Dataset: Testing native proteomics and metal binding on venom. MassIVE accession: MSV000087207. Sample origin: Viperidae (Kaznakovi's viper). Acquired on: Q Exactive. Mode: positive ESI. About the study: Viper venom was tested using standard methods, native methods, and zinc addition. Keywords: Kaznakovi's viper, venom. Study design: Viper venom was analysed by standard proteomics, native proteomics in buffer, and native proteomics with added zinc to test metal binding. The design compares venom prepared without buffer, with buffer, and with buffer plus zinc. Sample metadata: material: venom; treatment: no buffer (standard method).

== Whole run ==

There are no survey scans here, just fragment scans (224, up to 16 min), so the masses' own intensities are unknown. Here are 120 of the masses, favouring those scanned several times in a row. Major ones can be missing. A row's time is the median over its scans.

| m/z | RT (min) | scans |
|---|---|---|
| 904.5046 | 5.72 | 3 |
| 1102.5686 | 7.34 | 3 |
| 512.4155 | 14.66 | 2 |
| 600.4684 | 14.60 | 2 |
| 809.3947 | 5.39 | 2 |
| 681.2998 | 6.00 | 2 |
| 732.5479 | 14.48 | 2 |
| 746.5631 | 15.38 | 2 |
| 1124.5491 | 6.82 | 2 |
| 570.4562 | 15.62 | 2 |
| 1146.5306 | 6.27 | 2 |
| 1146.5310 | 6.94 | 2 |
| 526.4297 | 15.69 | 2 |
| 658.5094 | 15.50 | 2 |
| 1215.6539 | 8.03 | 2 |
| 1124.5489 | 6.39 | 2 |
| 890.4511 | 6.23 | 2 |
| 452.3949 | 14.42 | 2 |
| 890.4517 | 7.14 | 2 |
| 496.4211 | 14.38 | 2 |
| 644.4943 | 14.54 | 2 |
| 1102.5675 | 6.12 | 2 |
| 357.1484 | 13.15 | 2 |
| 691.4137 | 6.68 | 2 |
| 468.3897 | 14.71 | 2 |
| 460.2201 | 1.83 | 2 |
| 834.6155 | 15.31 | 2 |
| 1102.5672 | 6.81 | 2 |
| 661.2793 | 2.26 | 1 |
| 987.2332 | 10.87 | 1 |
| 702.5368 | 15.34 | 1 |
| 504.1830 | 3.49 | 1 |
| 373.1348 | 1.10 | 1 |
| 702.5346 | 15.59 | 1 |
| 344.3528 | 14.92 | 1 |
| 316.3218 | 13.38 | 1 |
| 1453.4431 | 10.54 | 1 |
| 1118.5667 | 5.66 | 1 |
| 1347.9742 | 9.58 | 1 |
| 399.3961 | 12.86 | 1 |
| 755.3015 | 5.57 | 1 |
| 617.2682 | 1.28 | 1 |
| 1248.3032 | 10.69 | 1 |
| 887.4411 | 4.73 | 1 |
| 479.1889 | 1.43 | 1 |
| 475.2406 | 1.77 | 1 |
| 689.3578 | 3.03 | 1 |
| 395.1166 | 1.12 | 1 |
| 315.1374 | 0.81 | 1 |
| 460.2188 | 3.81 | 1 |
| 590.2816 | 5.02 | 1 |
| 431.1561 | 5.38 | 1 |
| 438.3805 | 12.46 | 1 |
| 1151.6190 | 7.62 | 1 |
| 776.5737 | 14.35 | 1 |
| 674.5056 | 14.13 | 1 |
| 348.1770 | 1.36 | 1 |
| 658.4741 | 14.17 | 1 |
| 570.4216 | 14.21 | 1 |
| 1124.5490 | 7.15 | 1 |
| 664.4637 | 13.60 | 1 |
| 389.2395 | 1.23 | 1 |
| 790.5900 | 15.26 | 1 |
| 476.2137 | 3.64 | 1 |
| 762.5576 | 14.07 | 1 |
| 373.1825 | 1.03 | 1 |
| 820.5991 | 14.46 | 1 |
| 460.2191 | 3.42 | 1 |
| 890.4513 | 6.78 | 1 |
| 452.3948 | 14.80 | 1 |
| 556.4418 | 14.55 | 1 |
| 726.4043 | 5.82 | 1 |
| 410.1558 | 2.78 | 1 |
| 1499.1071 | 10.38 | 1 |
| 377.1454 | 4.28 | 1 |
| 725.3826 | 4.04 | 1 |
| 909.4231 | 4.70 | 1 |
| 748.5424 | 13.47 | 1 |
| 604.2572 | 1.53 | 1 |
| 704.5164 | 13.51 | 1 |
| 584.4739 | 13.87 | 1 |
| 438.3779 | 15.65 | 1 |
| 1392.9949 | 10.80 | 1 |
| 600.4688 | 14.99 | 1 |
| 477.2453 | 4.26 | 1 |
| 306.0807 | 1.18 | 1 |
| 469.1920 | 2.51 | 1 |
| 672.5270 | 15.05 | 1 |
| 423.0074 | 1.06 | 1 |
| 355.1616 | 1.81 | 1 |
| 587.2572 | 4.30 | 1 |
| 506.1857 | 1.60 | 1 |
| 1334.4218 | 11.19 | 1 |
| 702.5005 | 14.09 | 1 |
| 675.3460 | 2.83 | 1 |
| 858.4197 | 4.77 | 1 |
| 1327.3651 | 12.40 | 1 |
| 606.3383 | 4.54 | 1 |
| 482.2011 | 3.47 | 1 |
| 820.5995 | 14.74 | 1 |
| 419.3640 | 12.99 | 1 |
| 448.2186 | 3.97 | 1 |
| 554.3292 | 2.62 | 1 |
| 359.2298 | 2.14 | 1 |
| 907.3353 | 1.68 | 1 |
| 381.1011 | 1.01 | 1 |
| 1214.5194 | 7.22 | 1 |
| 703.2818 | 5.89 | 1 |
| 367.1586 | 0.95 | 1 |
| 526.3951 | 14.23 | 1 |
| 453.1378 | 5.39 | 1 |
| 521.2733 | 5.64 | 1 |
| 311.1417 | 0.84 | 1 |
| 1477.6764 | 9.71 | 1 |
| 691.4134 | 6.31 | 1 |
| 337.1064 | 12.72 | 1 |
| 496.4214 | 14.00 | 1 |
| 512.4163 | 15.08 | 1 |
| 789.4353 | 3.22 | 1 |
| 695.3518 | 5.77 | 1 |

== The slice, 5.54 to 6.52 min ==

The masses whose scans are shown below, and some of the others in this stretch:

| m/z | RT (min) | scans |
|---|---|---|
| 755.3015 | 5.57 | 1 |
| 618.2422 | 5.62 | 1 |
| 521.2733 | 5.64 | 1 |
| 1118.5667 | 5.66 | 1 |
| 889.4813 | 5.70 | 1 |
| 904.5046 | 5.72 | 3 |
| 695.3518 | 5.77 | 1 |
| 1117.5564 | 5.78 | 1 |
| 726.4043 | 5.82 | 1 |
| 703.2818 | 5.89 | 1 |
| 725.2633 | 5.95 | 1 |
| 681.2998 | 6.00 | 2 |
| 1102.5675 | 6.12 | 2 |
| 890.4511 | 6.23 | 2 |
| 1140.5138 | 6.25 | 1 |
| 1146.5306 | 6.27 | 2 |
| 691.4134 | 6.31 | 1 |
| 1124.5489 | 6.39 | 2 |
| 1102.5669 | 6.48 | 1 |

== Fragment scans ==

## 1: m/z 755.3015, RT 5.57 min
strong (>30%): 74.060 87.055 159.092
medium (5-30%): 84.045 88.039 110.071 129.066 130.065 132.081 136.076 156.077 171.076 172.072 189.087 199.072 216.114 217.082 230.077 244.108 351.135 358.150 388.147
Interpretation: Ion formula probably C34H43N8O12+.
Annotated peaks:
74.060 = C3H8NO+
84.045 = C4H6NO+
87.055 = C3H7N2O+
88.039 = C3H6NO2+
110.071 = C5H8N3+
129.066 = C5H9N2O2+
130.065 = C9H8N+
132.081 = C9H10N+
136.076 = C8H10NO+
156.077 = C6H10N3O2+
159.092 = C10H11N2+
171.076 = C7H11N2O3+
172.072 = C6H10N3O3+
216.114 = C12H14N3O+
244.108 = C13H14N3O2+
Structure candidates for C34H42N8O12 [M+H]+, most likely first:
CC(NC(=O)C(Cc1ccc(O)cc1)NC(=O)C(CC(=O)O)NC(=O)C(N)CO)C(=O)NC(Cc1c[nH]c2ccccc12)C(=O)NC(CC(N)=O)C(=O)O 0.15
NC(=O)CCC(N)C(=O)NC(CO)C(=O)NCC(=O)NC(Cc1c[nH]c2ccccc12)C(=O)NC(Cc1ccc(O)cc1)C(=O)NC(CC(=O)O)C(=O)O (in silico) 0.05
something else 0.80

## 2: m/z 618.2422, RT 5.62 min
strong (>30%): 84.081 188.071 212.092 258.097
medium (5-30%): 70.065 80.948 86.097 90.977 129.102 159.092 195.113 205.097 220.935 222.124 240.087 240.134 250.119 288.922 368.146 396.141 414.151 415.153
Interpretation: Fragments with one fitting formula: 86.097 C5H12N+, 84.081 C5H10N+, 70.065 C4H8N+. Possible markers: 84.081 (lysine or pipecolate immonium), 70.065 (proline immonium). No formula scored well. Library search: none.

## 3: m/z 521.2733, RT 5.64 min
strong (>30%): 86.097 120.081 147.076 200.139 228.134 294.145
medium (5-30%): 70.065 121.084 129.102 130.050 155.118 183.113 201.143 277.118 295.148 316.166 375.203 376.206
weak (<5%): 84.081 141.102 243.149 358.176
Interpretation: Fragments with one fitting formula: 86.097 C5H12N+, 70.065 C4H8N+. Possible markers: 86.097 (leucine or isoleucine immonium), 70.065 (proline immonium). No formula scored well. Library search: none.

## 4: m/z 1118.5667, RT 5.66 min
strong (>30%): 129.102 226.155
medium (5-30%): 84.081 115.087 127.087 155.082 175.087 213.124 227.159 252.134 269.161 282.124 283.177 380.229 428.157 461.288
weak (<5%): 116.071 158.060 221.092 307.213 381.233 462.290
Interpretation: Fragments with one fitting formula: 115.087 C5H11N2O+, 84.081 C5H10N+. No formula scored well. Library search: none.

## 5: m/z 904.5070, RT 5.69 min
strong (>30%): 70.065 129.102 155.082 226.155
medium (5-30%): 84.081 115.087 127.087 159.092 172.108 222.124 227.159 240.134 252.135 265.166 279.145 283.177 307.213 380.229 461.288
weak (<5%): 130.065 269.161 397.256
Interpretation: Composition C45H66N11O9+; not identified further.
Annotated peaks:
70.065 = C4H8N+
84.081 = C5H10N+
115.087 = C5H11N2O+
127.087 = C6H11N2O+
129.102 = C6H13N2O+
130.065 = C9H8N+
155.082 = C7H11N2O2+
159.092 = C10H11N2+
172.108 = C7H14N3O2+

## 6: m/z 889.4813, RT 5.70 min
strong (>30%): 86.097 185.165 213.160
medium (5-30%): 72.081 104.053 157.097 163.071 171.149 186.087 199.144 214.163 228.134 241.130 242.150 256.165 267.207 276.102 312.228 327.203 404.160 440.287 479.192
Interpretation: Likely formula C38H68N10O12S ([M+H]+, ion C38H69N10O12S+).
Annotated peaks:
72.081 = C4H10N+
86.097 = C5H12N+
104.053 = C4H10NS+
157.097 = C7H13N2O2+
171.149 = C9H19N2O+
185.165 = C10H21N2O+
186.087 = C7H12N3O3+
199.144 = C10H19N2O2+

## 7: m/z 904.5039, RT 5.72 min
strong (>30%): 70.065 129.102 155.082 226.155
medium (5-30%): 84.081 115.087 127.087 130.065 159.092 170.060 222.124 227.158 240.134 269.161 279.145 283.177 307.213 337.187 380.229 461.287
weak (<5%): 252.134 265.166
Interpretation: Composition C45H66N11O9+; not identified further.
Annotated peaks:
70.065 = C4H8N+
84.081 = C5H10N+
115.087 = C5H11N2O+
127.087 = C6H11N2O+
129.102 = C6H13N2O+
130.065 = C9H8N+
155.082 = C7H11N2O2+
159.092 = C10H11N2+
170.060 = C11H8NO+

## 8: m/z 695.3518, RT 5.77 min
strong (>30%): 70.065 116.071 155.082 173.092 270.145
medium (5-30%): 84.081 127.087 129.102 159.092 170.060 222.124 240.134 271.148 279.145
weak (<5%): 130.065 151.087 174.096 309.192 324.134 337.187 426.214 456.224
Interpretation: Fragments with one fitting formula: 116.071 C5H10NO2+, 84.081 C5H10N+, 70.065 C4H8N+. Possible markers: 70.065 (proline immonium). No formula scored well. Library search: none.

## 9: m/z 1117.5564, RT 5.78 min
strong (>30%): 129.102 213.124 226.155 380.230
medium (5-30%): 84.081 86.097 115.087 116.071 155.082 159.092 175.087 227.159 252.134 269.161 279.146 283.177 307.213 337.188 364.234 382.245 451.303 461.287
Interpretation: Fragments with one fitting formula: 116.071 C5H10NO2+, 115.087 C5H11N2O+, 86.097 C5H12N+, 84.081 C5H10N+. No formula scored well. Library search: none.

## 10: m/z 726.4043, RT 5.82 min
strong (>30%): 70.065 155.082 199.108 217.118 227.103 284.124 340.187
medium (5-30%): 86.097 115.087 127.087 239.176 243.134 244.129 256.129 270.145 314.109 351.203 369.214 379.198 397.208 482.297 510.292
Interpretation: Fragments with one fitting formula: 115.087 C5H11N2O+, 86.097 C5H12N+, 70.065 C4H8N+. Possible markers: 70.065 (proline immonium). Formula candidates: C33H56N7O11+ 0.18. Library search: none.

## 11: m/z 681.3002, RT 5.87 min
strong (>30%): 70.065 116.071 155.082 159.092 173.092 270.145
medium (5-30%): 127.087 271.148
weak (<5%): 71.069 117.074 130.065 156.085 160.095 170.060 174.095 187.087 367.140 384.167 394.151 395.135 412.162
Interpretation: Composition C32H41N8O9+; not identified further.
Annotated peaks:
70.065 = C4H8N+
116.071 = C5H10NO2+
127.087 = C6H11N2O+
130.065 = C9H8N+
155.082 = C7H11N2O2+
159.092 = C10H11N2+
173.092 = C7H13N2O3+

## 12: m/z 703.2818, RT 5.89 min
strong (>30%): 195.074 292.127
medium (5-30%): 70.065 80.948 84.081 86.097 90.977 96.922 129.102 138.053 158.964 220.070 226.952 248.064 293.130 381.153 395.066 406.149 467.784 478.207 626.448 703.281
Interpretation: Likely formula C32H40N8O9 ([M+Na]+, ion C32H40N8NaO9+). Another ion of the same compound would help confirm this.
Annotated peaks:
70.065 = C4H8N+
84.081 = C5H10N+
86.097 = C5H12N+
129.102 = C6H13N2O+
703.281 = precursor

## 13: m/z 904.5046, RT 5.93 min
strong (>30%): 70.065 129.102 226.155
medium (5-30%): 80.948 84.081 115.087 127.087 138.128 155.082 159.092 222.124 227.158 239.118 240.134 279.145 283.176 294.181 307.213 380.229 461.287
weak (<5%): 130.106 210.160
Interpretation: Likely formula C45H65N11O9 ([M+H]+, ion C45H66N11O9+).
Annotated peaks:
70.065 = C4H8N+
84.081 = C5H10N+
115.087 = C5H11N2O+
127.087 = C6H11N2O+
129.102 = C6H13N2O+
138.128 = C9H16N+
155.082 = C7H11N2O2+
159.092 = C10H11N2+
210.160 = C11H20N3O+
239.118 = C15H15N2O+

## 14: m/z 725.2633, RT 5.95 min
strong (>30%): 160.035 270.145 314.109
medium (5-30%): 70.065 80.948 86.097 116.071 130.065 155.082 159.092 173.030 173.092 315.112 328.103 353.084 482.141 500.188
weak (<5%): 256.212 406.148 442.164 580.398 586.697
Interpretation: Comes out with scan 12, and together they fit one molecule, C32H40N8O9, as [M+Na]+ there and [M+2Na-H]+ here. Going by this scan only: Fragments with one fitting formula: 116.071 C5H10NO2+, 86.097 C5H12N+, 70.065 C4H8N+. Possible markers: 70.065 (proline immonium). No formula scored well. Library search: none.

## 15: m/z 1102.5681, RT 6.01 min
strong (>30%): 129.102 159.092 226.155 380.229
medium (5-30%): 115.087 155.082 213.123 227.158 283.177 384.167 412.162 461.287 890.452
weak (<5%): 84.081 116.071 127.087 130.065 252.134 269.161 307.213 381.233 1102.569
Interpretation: Likely formula C53H75N13O13 ([M+H]+, ion C53H76N13O13+).
Annotated peaks:
115.087 = C5H11N2O+
127.087 = C6H11N2O+
129.102 = C6H13N2O+
130.065 = C9H8N+
155.082 = C7H11N2O2+
159.092 = C10H11N2+
1102.569 = precursor

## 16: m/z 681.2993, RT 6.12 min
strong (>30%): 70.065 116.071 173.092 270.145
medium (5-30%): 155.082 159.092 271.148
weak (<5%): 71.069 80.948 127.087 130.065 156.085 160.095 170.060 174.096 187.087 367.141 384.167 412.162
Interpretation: Composition C32H41N8O9+; not identified further.
Annotated peaks:
70.065 = C4H8N+
116.071 = C5H10NO2+
127.087 = C6H11N2O+
155.082 = C7H11N2O2+
159.092 = C10H11N2+
173.092 = C7H13N2O3+

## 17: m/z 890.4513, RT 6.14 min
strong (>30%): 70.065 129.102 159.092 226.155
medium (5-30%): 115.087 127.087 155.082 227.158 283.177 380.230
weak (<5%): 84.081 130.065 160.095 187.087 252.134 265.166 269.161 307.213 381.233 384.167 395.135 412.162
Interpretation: Composition C43H60N11O10+; not identified further.
Annotated peaks:
70.065 = C4H8N+
84.081 = C5H10N+
115.087 = C5H11N2O+
127.087 = C6H11N2O+
129.102 = C6H13N2O+
130.065 = C9H8N+
155.082 = C7H11N2O2+
159.092 = C10H11N2+
187.087 = C11H11N2O+

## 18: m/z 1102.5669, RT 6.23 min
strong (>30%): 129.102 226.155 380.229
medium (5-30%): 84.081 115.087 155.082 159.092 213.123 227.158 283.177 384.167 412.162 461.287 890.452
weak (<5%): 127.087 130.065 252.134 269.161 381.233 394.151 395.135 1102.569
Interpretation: Likely formula C53H75N13O13 ([M+H]+, ion C53H76N13O13+).
Annotated peaks:
84.081 = C5H10N+
115.087 = C5H11N2O+
127.087 = C6H11N2O+
129.102 = C6H13N2O+
130.065 = C9H8N+
155.082 = C7H11N2O2+
159.092 = C10H11N2+
1102.569 = precursor

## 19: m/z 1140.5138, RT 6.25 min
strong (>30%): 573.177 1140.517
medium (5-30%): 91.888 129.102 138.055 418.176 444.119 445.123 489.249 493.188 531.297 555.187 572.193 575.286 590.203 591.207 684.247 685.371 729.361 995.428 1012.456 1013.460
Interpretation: Ion formula probably C53H75KN13O13+. Another ion of the same compound would help confirm this.

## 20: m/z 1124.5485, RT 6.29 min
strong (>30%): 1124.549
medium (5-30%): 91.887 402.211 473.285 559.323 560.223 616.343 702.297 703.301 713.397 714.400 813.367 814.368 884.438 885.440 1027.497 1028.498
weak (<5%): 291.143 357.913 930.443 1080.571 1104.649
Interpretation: Likely formula C53H75N13O13 ([M+Na]+, ion C53H75N13NaO13+). Another ion of the same compound would help confirm this.
Annotated peaks:
1080.571 = C52H75N13NaO11+ (loss of CO2)
1124.549 = precursor

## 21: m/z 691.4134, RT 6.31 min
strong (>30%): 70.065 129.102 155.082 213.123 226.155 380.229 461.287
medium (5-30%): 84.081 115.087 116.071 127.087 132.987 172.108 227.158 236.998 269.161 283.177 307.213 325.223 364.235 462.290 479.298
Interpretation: Likely formula C33H54N8O8 ([M+H]+, ion C33H55N8O8+).
Annotated peaks:
70.065 = C4H8N+
84.081 = C5H10N+
115.087 = C5H11N2O+
116.071 = C5H10NO2+
127.087 = C6H11N2O+
129.102 = C6H13N2O+
132.987 = C2HN2O5+
155.082 = C7H11N2O2+
172.108 = C7H14N3O2+
226.155 = C11H20N3O2+
Structure candidates for C33H54N8O8 [M+H]+, most likely first:
CC(C)C(NC(=O)C(CCCCN)NC(=O)C1CCCN1C(=O)CNC(=O)C1CCCN1)C(=O)N1CCCC1C(=O)N1CCCC1C(=O)O (in silico) 0.21
something else 0.79

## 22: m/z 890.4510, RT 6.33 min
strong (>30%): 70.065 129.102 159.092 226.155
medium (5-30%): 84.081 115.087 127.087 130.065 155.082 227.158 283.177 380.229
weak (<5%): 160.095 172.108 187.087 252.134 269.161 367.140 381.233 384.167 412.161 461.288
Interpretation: Composition C43H60N11O10+; not identified further.
Annotated peaks:
70.065 = C4H8N+
84.081 = C5H10N+
115.087 = C5H11N2O+
127.087 = C6H11N2O+
129.102 = C6H13N2O+
130.065 = C9H8N+
155.082 = C7H11N2O2+
159.092 = C10H11N2+

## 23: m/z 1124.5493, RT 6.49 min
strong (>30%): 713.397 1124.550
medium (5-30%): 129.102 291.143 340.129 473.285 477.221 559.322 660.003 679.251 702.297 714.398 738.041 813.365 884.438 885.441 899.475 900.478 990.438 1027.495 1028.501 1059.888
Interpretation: Likely formula C53H75N13O13 ([M+Na]+, ion C53H75N13NaO13+). Another ion of the same compound would help confirm this.
Annotated peaks:
129.102 = C6H13N2O+
1124.550 = precursor

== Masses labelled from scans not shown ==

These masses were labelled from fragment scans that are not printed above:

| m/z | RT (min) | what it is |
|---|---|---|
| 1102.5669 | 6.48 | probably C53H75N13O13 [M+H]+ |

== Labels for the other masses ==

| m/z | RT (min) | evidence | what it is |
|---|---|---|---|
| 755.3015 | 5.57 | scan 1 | tentatively C34H43N8O12+ |
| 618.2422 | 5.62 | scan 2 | unlabelled |
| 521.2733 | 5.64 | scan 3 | unlabelled |
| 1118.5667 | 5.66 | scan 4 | unlabelled |
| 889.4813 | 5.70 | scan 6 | probably C38H68N10O12S [M+H]+ |
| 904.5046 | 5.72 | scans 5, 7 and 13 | probably C45H65N11O9 [M+H]+ |
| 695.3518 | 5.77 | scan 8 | unlabelled |
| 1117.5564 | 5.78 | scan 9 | unlabelled |
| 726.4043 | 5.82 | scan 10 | unlabelled |
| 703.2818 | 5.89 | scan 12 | probably C32H40N8O9 [M+Na]+ |
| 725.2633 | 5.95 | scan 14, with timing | probably [M+2Na-H]+ of the molecule that gives 703.2818 (C32H40N8O9) |
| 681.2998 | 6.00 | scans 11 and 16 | C32H41N8O9+ |
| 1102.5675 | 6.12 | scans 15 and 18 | probably C53H75N13O13 [M+H]+ |
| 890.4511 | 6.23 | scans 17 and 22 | C43H60N11O10+ |
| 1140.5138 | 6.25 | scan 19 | tentatively C53H75KN13O13+ |
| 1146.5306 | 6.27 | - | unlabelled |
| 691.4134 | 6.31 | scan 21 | probably C33H54N8O8 [M+H]+ |
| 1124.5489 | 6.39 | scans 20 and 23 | probably C53H75N13O13 [M+Na]+ |

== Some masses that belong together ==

- At 5.89 min, 2 masses probably come from one molecule, C32H40N8O9: 703.2818 [M+Na]+ and 725.2633 [M+2Na-H]+.